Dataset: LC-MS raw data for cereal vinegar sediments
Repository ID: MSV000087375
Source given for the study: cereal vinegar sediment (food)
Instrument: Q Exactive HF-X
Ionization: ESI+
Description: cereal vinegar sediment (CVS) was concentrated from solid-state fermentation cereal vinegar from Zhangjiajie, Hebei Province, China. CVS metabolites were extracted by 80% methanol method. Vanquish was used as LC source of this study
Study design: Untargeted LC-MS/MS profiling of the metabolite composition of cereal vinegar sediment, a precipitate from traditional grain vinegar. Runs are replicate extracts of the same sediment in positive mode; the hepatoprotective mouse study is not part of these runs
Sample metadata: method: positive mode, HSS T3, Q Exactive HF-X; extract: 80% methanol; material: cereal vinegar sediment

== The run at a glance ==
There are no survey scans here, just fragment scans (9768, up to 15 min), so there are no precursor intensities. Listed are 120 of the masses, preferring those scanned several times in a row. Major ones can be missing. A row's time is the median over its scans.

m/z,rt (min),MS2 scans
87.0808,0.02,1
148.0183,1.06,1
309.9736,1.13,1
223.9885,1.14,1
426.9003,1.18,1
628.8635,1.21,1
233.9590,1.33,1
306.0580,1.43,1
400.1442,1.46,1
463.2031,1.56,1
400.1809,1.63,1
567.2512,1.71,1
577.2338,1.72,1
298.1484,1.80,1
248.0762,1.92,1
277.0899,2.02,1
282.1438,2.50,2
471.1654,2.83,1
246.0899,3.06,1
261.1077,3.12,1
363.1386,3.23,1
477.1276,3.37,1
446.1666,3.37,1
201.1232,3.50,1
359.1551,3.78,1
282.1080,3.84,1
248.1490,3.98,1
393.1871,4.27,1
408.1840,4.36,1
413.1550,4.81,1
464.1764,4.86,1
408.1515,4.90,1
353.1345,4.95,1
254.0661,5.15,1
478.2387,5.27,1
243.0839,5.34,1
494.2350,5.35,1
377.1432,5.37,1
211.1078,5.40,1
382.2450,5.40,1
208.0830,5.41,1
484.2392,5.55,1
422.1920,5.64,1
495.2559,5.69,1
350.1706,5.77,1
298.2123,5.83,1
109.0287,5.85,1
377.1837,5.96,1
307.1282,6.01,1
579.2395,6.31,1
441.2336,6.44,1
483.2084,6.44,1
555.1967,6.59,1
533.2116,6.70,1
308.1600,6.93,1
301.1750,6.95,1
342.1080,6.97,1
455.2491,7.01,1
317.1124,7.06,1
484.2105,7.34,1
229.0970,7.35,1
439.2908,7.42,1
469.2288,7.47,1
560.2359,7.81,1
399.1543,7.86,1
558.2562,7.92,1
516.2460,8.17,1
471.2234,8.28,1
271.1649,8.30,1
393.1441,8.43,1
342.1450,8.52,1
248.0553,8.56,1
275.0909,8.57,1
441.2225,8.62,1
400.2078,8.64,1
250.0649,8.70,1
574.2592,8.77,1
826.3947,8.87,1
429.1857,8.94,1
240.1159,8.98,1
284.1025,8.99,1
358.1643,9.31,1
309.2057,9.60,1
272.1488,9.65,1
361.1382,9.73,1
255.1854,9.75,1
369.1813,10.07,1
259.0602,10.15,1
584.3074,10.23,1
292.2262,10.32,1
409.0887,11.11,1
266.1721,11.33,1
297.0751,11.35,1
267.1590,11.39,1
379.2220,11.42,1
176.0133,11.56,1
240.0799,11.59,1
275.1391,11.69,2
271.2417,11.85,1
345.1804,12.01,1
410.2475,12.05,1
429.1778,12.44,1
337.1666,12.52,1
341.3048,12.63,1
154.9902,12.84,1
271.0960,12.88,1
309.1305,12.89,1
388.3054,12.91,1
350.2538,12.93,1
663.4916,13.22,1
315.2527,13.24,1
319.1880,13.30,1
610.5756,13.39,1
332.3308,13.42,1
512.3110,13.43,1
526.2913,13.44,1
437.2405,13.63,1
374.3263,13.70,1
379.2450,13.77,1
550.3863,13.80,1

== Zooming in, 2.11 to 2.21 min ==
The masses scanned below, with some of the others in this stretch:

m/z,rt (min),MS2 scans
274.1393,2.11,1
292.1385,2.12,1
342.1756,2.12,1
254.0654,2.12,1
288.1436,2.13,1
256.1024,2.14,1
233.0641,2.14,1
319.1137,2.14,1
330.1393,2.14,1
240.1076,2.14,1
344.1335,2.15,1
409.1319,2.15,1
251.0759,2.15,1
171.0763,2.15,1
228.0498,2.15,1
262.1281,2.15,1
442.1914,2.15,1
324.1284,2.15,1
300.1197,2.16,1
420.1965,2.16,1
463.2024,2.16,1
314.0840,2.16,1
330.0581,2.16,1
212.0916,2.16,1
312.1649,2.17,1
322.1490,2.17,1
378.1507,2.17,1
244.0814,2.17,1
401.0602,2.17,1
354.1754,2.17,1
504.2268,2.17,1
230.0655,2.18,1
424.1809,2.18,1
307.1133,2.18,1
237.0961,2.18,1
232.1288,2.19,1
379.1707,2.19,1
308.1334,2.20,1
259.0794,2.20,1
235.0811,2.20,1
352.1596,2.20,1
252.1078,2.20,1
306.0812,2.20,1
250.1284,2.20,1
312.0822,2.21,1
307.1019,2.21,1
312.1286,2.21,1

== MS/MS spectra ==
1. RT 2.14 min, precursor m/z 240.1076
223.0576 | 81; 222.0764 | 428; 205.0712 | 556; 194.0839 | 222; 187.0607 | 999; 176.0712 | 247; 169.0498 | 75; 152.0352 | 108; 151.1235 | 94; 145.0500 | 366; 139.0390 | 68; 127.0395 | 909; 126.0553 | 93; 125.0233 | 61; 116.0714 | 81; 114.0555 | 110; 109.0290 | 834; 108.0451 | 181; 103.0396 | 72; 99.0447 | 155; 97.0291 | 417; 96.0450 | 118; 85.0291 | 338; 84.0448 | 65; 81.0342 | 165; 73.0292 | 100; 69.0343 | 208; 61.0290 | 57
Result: Ion C8H18NO7+, likely [M+NH4]+ of C8H14O7; structure open. (p = 0.99).
Peak formulas, by exact mass:
- 61.0290 C2H5O2+ (loss of C6H13NO5)
- 69.0343 C4H5O+
- 73.0292 C3H5O2+ (loss of C5H13NO5)
- 81.0342 C5H5O+
- 85.0291 C4H5O2+
- 97.0291 C5H5O2+
- 99.0447 C5H7O2+
- 103.0396 C4H7O3+ (loss of C4H11NO4)
- 109.0290 C6H5O2+
- 125.0233 C6H5O3+
- 127.0395 C6H7O3+
- 139.0390 C7H7O3+
- 145.0500 C6H9O4+
- 152.0352 C7H6NO3+
- 169.0498 C8H9O4+
- 187.0607 C8H11O5+ (loss of 2 H2O + NH3)
- 205.0712 C8H13O6+ (loss of H2O + NH3)

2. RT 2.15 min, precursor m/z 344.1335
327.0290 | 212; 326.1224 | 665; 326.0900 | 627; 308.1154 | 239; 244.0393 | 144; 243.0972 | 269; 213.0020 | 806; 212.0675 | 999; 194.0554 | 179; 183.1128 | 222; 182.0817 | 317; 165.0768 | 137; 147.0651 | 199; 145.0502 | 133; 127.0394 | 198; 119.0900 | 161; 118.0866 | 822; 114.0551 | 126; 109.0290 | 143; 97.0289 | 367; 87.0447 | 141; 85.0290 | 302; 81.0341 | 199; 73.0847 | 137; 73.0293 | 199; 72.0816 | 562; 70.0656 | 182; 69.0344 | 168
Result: Neutral losses: C6H10O5 to 182.0817. Fragments with one fitting formula: 165.0768 C6H13O5+, 145.0502 C6H9O4+, 127.0394 C6H7O3+, 118.0866 C5H12NO2+, 114.0551 C5H8NO2+, 109.0290 C6H5O2+, 97.0289 C5H5O2+, 87.0447 C4H7O2+, 85.0290 C4H5O2+, 81.0341 C5H5O+, 72.0816 C4H10N+, 70.0656 C4H8N+. Often a marker: 70.0656 (proline immonium); isomers are possible.

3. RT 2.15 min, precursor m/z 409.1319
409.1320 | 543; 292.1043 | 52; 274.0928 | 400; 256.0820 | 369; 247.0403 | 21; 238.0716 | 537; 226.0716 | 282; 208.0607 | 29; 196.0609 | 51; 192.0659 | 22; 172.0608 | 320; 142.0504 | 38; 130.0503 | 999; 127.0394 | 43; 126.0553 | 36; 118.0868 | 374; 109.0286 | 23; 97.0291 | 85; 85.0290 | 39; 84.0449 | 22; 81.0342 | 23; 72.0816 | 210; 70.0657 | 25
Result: Fragments with one fitting formula: 130.0503 C5H8NO3+, 118.0868 C5H12NO2+, 97.0291 C5H5O2+, 72.0816 C4H10N+.

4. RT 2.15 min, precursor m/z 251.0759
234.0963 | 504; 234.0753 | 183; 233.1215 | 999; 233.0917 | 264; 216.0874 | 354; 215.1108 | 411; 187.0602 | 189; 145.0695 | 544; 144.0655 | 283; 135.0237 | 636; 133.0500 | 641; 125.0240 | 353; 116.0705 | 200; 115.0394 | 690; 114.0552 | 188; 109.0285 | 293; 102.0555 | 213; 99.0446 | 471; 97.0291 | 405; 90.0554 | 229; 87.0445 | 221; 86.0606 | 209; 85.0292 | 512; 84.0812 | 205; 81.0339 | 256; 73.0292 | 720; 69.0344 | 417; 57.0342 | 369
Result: Neutral losses: CH2O2 + H2O to 187.0602. Fragments with one fitting formula: 133.0500 C5H9O4+, 125.0240 C6H5O3+, 115.0394 C5H7O3+, 114.0552 C5H8NO2+, 102.0555 C4H8NO2+, 99.0446 C5H7O2+, 97.0291 C5H5O2+, 90.0554 C3H8NO2+, 87.0445 C4H7O2+, 86.0606 C4H8NO+, 85.0292 C4H5O2+, 81.0339 C5H5O+, 73.0292 C3H5O2+, 57.0342 C3H5O+.

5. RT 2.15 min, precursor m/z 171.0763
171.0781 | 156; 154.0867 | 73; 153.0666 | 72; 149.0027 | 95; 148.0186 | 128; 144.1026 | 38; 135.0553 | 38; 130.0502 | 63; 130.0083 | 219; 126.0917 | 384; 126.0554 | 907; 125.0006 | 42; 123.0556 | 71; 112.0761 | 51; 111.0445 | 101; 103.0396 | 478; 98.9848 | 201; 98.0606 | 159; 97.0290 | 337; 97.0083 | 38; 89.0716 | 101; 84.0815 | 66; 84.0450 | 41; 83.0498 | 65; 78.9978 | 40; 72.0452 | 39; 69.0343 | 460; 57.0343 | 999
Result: Composition C7H11N2O3+; not identified further. (p = 0.99).
Peak formulas, by exact mass:
- 57.0343 C3H5O+ (loss of C4H6N2O2)
- 69.0343 C4H5O+ (loss of C3H6N2O2)
- 83.0498 C5H7O+ (loss of C2H4N2O2)
- 84.0450 C4H6NO+ (loss of C3H5NO2)
- 84.0815 C5H10N+ (loss of C2HNO3)
- 89.0716 C3H9N2O+ (loss of C4H2O2)
- 97.0290 C5H5O2+ (loss of C2H6N2O)
- 98.0606 C5H8NO+ (loss of C2H3NO2)
- 103.0396 C4H7O3+ (loss of C3H4N2)
- 111.0445 C6H7O2+ (loss of CH4N2O)
- 112.0761 C6H10NO+ (loss of CHNO2)
- 123.0556 C6H7N2O+ (loss of CH4O2)
- 126.0554 C6H8NO2+ (loss of CH3NO)
- 130.0502 C5H8NO3+ (loss of C2H3N)
- 153.0666 C7H9N2O2+ (loss of H2O)
- 171.0781 C7H11N2O3+ precursor

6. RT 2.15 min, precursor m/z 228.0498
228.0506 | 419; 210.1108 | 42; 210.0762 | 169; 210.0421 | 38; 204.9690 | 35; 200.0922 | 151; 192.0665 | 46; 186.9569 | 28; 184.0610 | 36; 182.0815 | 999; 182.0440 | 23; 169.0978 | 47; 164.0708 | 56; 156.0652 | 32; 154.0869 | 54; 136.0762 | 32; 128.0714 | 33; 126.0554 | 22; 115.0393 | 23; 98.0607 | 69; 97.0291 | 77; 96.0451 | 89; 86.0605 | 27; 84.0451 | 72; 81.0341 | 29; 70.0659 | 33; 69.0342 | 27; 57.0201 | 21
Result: Fragments with one fitting formula: 98.0607 C5H8NO+, 97.0291 C5H5O2+, 96.0451 C5H6NO+, 84.0451 C4H6NO+.

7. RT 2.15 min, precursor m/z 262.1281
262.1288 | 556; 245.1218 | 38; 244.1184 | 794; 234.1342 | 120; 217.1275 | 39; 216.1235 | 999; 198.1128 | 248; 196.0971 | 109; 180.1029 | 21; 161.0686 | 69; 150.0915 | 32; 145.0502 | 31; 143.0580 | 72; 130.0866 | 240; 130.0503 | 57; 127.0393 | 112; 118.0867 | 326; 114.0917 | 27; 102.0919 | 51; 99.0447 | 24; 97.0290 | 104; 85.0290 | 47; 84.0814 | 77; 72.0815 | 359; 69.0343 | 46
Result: Composition C11H20NO6+; not identified further. (p = 1.00). Class: Carboxylic acids and derivatives.
Peak formulas, by exact mass:
- 69.0343 C4H5O+ (loss of C7H15NO5)
- 72.0815 C4H10N+ (loss of C7H10O6)
- 84.0814 C5H10N+ (loss of C6H10O6)
- 85.0290 C4H5O2+ (loss of C7H15NO4)
- 97.0290 C5H5O2+ (loss of C6H15NO4)
- 102.0919 C5H12NO+ (loss of C6H8O5)
- 118.0867 C5H12NO2+ (loss of C6H8O4)
- 127.0393 C6H7O3+ (loss of C5H13NO3)
- 130.0503 C5H8NO3+ (loss of C6H12O3)
- 130.0866 C6H12NO2+ (loss of C5H8O4)
- 196.0971 C10H14NO3+
- 198.1128 C10H16NO3+ (loss of CH2O2 + H2O)
- 216.1235 C10H18NO4+ (loss of CH2O2)
- 234.1342 C10H20NO5+ (loss of CO)
- 244.1184 C11H18NO5+ (loss of H2O)
- 262.1288 C11H20NO6+ precursor

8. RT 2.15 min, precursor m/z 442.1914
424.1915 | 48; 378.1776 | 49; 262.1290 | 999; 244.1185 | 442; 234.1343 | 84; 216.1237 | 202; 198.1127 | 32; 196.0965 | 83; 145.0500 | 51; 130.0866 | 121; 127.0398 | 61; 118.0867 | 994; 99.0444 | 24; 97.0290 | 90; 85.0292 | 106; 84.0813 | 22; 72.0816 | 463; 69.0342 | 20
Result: Composition C17H32NO12+; not identified further. (p = 1.00).
Peak formulas, by exact mass:
- 72.0816 C4H10N+
- 85.0292 C4H5O2+
- 97.0290 C5H5O2+
- 118.0867 C5H12NO2+
- 127.0398 C6H7O3+
- 130.0866 C6H12NO2+
- 145.0500 C6H9O4+
- 216.1237 C10H18NO4+
- 234.1343 C10H20NO5+
- 244.1185 C11H18NO5+ (loss of C6H14O7)
- 262.1290 C11H20NO6+ (loss of C6H12O6)
- 378.1776 C16H28NO9+ (loss of CH2O2 + H2O)

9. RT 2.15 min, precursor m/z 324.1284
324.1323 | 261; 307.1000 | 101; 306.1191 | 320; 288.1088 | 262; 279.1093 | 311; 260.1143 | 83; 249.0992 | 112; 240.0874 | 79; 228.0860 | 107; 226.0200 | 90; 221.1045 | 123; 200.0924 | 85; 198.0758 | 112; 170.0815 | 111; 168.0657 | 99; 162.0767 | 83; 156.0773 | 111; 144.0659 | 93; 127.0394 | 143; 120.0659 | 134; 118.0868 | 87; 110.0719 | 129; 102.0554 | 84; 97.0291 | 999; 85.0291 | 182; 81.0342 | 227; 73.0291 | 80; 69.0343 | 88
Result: Ion C12H22NO9+, likely [M+H]+ of C12H21NO9; structure open. (p = 0.85).
Peak formulas, by exact mass:
- 69.0343 C4H5O+
- 73.0291 C3H5O2+
- 81.0342 C5H5O+
- 85.0291 C4H5O2+
- 97.0291 C5H5O2+
- 102.0554 C4H8NO2+
- 118.0868 C5H12NO2+
- 120.0659 C4H10NO3+
- 127.0394 C6H7O3+ (loss of C6H15NO6)
- 144.0659 C6H10NO3+ (loss of C6H12O6)
- 162.0767 C6H12NO4+ (loss of C6H10O5)
- 168.0657 C8H10NO3+
- 170.0815 C8H12NO3+ (loss of C4H10O6)
- 200.0924 C9H14NO4+ (loss of C3H8O5)
- 226.0200 C5H8NO9+ (loss of C7H14)
- 240.0874 C11H14NO5+
- 260.1143 C11H18NO6+ (loss of CH2O2 + H2O)
- 279.1093 C11H19O8+ (loss of CH3NO)
- 288.1088 C12H18NO7+ (loss of 2 H2O)
- 306.1191 C12H20NO8+ (loss of H2O)
- 324.1323 C12H22NO9+ precursor

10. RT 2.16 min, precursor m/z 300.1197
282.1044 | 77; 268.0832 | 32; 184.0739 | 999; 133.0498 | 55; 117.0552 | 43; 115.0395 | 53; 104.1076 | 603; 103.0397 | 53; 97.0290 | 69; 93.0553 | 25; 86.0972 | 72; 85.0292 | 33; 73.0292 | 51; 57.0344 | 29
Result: Probably LPC 2:0, C10H22NO7P, as [M+H]+. (p = 0.78).
Peak formulas, by exact mass:
- 73.0292 C3H5O2+
- 86.0972 C5H12N+
- 97.0290 C5H5O2+
- 103.0397 C4H7O3+ (loss of C6H16NO4P)
- 104.1076 C5H14NO+ (loss of C5H9O6P)
- 115.0395 C5H7O3+
- 117.0552 C5H9O3+ (loss of C5H14NO4P)
- 133.0498 C5H9O4+ (loss of C5H14NO3P)
- 184.0739 C5H15NO4P+ (loss of C5H8O3)

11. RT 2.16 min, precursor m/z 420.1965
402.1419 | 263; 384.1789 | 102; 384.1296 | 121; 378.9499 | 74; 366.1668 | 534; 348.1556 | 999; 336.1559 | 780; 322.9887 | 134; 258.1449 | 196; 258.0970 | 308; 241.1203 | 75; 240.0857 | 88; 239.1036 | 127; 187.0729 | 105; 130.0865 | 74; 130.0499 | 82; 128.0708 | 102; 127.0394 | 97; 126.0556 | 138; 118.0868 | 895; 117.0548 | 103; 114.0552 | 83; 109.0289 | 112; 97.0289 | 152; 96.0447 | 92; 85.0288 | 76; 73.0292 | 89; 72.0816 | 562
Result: Neutral losses: 3 H2O to 366.1668, C6H10O5 to 258.1449. Fragments with one fitting formula: 130.0865 C6H12NO2+, 130.0499 C5H8NO3+, 128.0708 C6H10NO2+, 127.0394 C6H7O3+, 126.0556 C6H8NO2+, 118.0868 C5H12NO2+, 117.0548 C5H9O3+, 114.0552 C5H8NO2+, 109.0289 C6H5O2+, 97.0289 C5H5O2+, 96.0447 C5H6NO+, 85.0288 C4H5O2+, 73.0292 C3H5O2+, 72.0816 C4H10N+.

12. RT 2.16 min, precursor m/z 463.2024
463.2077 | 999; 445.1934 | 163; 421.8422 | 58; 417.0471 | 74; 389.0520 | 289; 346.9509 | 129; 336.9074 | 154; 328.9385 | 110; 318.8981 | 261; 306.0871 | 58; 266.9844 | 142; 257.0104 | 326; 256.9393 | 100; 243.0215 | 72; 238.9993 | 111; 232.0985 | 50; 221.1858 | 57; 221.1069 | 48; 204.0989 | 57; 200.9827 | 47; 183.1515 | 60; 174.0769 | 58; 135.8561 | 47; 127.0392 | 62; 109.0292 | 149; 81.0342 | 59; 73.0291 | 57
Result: Neutral losses: H2O to 445.1934. Fragments with one fitting formula: 174.0769 C7H12NO4+, 127.0392 C6H7O3+, 109.0292 C6H5O2+, 81.0342 C5H5O+, 73.0291 C3H5O2+.

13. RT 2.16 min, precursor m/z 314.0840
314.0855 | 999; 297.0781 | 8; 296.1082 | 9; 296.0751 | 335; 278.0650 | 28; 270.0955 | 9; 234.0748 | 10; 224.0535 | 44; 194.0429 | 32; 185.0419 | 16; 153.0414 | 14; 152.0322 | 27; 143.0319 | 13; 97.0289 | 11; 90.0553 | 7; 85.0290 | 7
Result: [M+Na]+ of C11H17NO8; a weak lead is N-Fructosyl pyroglutamate, O=C(O)C1CCC(=O)N1CC1(O)OC(CO)C(O)C1O or something close to it. (p = 0.54).
Peak formulas, by exact mass:
- 152.0322 C5H7NNaO3+ (loss of C6H10O5)
- 185.0419 C6H10NaO5+ (loss of C5H7NO3)
- 194.0429 C7H9NNaO4+ (loss of C4H8O4)
- 224.0535 C8H11NNaO5+ (loss of C3H6O3)
- 296.0751 C11H15NNaO7+ (loss of H2O)
- 314.0855 C11H17NNaO8+ precursor
Ranked candidates for C11H17NO8 [M+Na]+:
- 18% N-Fructosyl pyroglutamate, O=C(O)C1CCC(=O)N1CC1(O)OC(CO)C(O)C1O
- 9% O=C(O)C1CCC(=O)N1CC1(O)OCC(O)C(O)C1O
- 73% something else

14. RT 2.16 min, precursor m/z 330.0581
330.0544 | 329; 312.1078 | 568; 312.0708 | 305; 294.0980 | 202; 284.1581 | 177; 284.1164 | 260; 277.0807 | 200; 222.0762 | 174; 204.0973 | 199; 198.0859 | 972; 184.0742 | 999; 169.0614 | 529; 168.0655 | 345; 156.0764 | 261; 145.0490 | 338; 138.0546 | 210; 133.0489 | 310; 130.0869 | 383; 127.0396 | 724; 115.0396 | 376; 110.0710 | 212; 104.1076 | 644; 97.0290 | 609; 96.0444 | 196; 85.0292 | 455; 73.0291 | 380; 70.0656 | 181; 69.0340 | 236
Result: Comes out with scan 13, and together they fit one molecule, C11H17NO8, as [M+Na]+ there and [M+K]+ here. From this scan alone: Fragments with one fitting formula: 169.0614 C7H9N2O3+, 130.0869 C6H12NO2+, 127.0396 C6H7O3+, 115.0396 C5H7O3+, 104.1076 C5H14NO+, 97.0290 C5H5O2+, 96.0444 C5H6NO+, 85.0292 C4H5O2+, 73.0291 C3H5O2+, 70.0656 C4H8N+, 69.0340 C4H5O+. Often a marker: 104.1076 (choline), 70.0656 (proline immonium); isomers are possible.

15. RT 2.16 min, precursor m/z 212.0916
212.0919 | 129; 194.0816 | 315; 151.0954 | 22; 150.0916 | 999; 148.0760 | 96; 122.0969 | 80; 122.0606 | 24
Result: Composition C10H14NO4+; not identified further. (p = 1.00).
Peak formulas, by exact mass:
- 122.0969 C8H12N+ (loss of C2H2O4)
- 148.0760 C9H10NO+ (loss of CH2O2 + H2O)
- 150.0916 C9H12NO+ (loss of CH2O3)
- 194.0816 C10H12NO3+ (loss of H2O)
- 212.0919 C10H14NO4+ precursor

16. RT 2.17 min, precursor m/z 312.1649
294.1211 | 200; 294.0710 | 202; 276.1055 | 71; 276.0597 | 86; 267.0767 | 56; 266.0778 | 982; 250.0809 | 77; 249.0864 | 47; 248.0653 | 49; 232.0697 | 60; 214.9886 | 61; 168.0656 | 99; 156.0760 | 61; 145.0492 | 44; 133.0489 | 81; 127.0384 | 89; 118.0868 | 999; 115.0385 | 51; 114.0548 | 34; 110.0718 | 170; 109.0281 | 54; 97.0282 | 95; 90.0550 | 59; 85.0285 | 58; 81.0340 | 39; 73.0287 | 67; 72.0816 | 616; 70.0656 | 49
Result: Fragments with one fitting formula: 118.0868 C5H12NO2+, 110.0718 C5H8N3+, 90.0550 C3H8NO2+, 85.0285 C4H5O2+, 73.0287 C3H5O2+, 72.0816 C4H10N+. Often a marker: 110.0718 (histidine immonium); isomers are possible.

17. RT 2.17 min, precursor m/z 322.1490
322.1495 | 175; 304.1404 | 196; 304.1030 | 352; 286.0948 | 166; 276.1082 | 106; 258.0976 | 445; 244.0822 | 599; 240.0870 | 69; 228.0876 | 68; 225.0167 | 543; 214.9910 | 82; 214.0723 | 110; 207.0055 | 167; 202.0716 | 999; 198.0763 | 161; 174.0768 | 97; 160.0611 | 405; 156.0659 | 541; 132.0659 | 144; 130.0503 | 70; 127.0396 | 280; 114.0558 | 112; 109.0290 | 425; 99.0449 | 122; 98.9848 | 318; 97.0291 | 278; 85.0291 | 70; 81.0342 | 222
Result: Ion C13H24NO8+, likely [M+H]+ of C13H23NO8; structure open. (p = 0.83).
Peak formulas, by exact mass:
- 81.0342 C5H5O+
- 85.0291 C4H5O2+
- 97.0291 C5H5O2+
- 99.0449 C5H7O2+
- 109.0290 C6H5O2+
- 114.0558 C5H8NO2+
- 127.0396 C6H7O3+ (loss of C7H17NO5)
- 130.0503 C5H8NO3+ (loss of C8H16O5)
- 132.0659 C5H10NO3+ (loss of C8H14O5)
- 156.0659 C7H10NO3+ (loss of C6H14O5)
- 160.0611 C6H10NO4+ (loss of C7H14O4)
- 174.0768 C7H12NO4+ (loss of C6H12O4)
- 202.0716 C8H12NO5+ (loss of C5H12O3)
- 228.0876 C10H14NO5+
- 240.0870 C11H14NO5+
- 244.0822 C10H14NO6+
- 258.0976 C11H16NO6+
- 276.1082 C11H18NO7+ (loss of C2H6O)
- 304.1404 C13H22NO7+ (loss of H2O)
- 322.1495 C13H24NO8+ precursor

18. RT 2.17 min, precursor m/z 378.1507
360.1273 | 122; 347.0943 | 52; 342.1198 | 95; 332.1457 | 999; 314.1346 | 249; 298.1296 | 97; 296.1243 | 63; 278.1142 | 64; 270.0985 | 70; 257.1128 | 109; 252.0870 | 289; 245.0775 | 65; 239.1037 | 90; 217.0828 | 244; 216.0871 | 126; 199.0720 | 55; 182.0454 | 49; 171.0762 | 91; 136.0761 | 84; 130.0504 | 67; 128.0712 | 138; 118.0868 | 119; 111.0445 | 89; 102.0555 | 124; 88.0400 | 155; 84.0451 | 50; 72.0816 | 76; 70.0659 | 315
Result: Ion C14H24N3O9+, likely [M+H]+ of C14H23N3O9; structure open. (p = 0.82).
Peak formulas, by exact mass:
- 70.0659 C4H8N+
- 72.0816 C4H10N+
- 84.0451 C4H6NO+
- 88.0400 C3H6NO2+
- 102.0555 C4H8NO2+
- 111.0445 C6H7O2+
- 118.0868 C5H12NO2+
- 128.0712 C6H10NO2+
- 130.0504 C5H8NO3+
- 136.0761 C8H10NO+
- 171.0762 C7H11N2O3+
- 182.0454 C8H8NO4+ (loss of C6H16N2O5)
- 199.0720 C8H11N2O4+ (loss of C6H13NO5)
- 216.0871 C9H14NO5+ (loss of C5H10N2O4)
- 217.0828 C8H13N2O5+ (loss of C6H11NO4)
- 239.1037 C11H15N2O4+ (loss of C3H9NO5)
- 245.0775 C9H13N2O6+ (loss of C5H11NO3)
- 252.0870 C12H14NO5+
- 270.0985 C12H16NO6+ (loss of C2H8N2O3)
- 278.1142 C13H16N3O4+
- 332.1457 C13H22N3O7+ (loss of CH2O2)

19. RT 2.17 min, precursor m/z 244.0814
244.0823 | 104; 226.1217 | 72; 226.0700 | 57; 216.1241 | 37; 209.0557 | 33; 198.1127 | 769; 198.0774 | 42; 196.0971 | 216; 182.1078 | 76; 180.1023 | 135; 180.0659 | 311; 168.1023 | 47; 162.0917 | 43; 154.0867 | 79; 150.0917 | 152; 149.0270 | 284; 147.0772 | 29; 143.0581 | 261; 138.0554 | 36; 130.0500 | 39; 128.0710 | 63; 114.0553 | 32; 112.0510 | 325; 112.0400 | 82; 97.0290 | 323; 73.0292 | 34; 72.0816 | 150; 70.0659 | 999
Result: Composition C10H14NO6+; not identified further. This ion alone may not settle the call. (p = 0.96).
Peak formulas, by exact mass:
- 70.0659 C4H8N+ (loss of C6H6O6)
- 72.0816 C4H10N+ (loss of C6H4O6)
- 97.0290 C5H5O2+ (loss of C5H9NO4)
- 112.0400 C5H6NO2+ (loss of C5H8O4)
- 128.0710 C6H10NO2+ (loss of C4H4O4)
- 154.0867 C8H12NO2+ (loss of C2H2O4)
- 180.0659 C9H10NO3+ (loss of CH2O2 + H2O)
- 198.0774 C9H12NO4+ (loss of CH2O2)
- 244.0823 C10H14NO6+ precursor

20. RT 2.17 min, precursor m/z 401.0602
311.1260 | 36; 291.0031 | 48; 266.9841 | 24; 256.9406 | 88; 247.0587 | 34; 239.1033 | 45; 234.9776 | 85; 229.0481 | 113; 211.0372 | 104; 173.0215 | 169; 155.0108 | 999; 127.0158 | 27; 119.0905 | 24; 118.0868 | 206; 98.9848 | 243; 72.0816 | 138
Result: [M+H]+ of C9H22O13P2; best candidate, uncertain: bis(glycerophospho)glycerol, O=P(O)(OCC(O)CO)OCC(O)COP(=O)(O)OCC(O)CO. (p = 0.58). Class: Organic phosphoric acids and derivatives.
Peak formulas, by exact mass:
- 98.9848 H4O4P+
- 155.0108 C3H8O5P+
- 173.0215 C3H10O6P+
- 211.0372 C6H12O6P+
- 229.0481 C6H14O7P+ (loss of C3H9O6P)
- 234.9776 C3H9O8P2+ (loss of C6H14O5)
Ranked candidates for C9H22O13P2 [M+H]+:
- 58% bis(glycerophospho)glycerol, O=P(O)(OCC(O)CO)OCC(O)COP(=O)(O)OCC(O)CO
- 8% O=P(O)(OCC(O)CO)OP(=O)(OCC(O)CO)OCC(O)CO
- 34% something else

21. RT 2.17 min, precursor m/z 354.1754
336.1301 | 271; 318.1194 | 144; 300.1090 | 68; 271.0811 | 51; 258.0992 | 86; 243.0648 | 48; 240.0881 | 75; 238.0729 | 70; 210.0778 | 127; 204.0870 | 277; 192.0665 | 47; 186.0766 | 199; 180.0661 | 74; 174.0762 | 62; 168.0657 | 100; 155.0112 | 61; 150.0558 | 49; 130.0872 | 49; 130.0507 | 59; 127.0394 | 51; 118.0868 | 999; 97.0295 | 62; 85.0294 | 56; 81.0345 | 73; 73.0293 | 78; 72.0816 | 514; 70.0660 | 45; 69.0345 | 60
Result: Ion formula probably C14H28NO9+. (p = 0.53).
Peak formulas, by exact mass:
- 69.0345 C4H5O+
- 70.0660 C4H8N+
- 72.0816 C4H10N+
- 73.0293 C3H5O2+
- 81.0345 C5H5O+
- 85.0294 C4H5O2+
- 97.0295 C5H5O2+
- 118.0868 C5H12NO2+
- 127.0394 C6H7O3+
- 130.0507 C5H8NO3+
- 130.0872 C6H12NO2+
- 150.0558 C8H8NO2+
- 168.0657 C8H10NO3+
- 174.0762 C7H12NO4+ (loss of C7H16O5)
- 180.0661 C9H10NO3+
- 186.0766 C8H12NO4+
- 192.0665 C10H10NO3+
- 204.0870 C8H14NO5+ (loss of C6H14O4)
- 238.0729 C11H12NO5+
- 240.0881 C11H14NO5+
- 258.0992 C11H16NO6+

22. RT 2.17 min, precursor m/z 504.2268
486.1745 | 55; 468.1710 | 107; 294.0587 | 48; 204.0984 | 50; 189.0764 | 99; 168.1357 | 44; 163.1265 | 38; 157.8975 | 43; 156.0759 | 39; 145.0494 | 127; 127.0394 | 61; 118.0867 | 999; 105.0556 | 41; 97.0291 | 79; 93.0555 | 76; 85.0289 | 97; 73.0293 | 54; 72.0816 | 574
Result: Fragments with one fitting formula: 127.0394 C6H7O3+, 118.0867 C5H12NO2+, 97.0291 C5H5O2+, 93.0555 C3H9O3+, 85.0289 C4H5O2+, 72.0816 C4H10N+.

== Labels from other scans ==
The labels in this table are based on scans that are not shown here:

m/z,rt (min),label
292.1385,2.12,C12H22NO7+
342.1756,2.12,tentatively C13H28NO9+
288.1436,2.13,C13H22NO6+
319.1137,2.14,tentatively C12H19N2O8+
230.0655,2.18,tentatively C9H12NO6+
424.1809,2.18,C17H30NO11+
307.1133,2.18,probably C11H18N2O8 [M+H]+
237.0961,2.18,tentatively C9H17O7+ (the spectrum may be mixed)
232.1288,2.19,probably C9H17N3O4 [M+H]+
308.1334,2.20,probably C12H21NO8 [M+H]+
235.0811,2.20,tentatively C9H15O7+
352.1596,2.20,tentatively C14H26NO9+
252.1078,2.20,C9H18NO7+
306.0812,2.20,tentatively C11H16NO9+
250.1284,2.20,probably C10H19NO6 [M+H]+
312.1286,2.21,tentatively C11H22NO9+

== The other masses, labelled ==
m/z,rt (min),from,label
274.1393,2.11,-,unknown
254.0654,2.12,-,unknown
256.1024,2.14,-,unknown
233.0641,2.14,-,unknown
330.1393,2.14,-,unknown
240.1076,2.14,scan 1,probably C8H14O7 [M+NH4]+
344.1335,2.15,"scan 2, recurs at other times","unknown (perhaps background, or a peak's tail)"
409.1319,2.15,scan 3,unknown
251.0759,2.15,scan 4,unknown
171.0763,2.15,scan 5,C7H11N2O3+
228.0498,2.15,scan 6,unknown
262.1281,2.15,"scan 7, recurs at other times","C11H20NO6+ (perhaps background, or a peak's tail)"
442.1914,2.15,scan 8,C17H32NO12+
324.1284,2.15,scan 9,probably C12H21NO9 [M+H]+
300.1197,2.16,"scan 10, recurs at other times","likely LPC 2:0, C10H22NO7P [M+H]+, often an added standard (perhaps background, or a peak's tail)"
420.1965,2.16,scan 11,unknown
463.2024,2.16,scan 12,unknown
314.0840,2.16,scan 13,"tentatively N-Fructosyl pyroglutamate or an isomer, C11H17NO8 [M+Na]+"
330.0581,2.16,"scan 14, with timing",probably [M+K]+ of the molecule that gives 314.0840 (tentatively N-Fructosyl pyroglutamate or an isomer)
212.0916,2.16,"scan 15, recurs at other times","C10H14NO4+ (perhaps background, or a peak's tail)"
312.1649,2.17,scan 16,unknown
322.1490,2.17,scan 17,probably C13H23NO8 [M+H]+
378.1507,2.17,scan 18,probably C14H23N3O9 [M+H]+
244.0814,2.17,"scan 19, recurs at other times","probably C10H14NO6+ (perhaps background, or a peak's tail)"
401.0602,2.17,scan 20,"tentatively bis(glycerophospho)glycerol, C9H22O13P2 [M+H]+"
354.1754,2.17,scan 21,tentatively C14H28NO9+
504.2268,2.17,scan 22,unknown
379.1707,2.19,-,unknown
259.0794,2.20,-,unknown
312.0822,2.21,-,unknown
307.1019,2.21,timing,probably [M+H-NH3]+ of the molecule that gives 324.1284 (C12H21NO9)

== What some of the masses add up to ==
- At 2.15 min, 2 masses probably come from one molecule, C12H21NO9: 324.1284 [M+H]+ and 307.1019 [M+H-NH3]+.
- At 2.16 min, 2 masses probably come from one molecule, tentatively N-Fructosyl pyroglutamate or an isomer (C11H17NO8): 314.0840 [M+Na]+ and 330.0581 [M+K]+.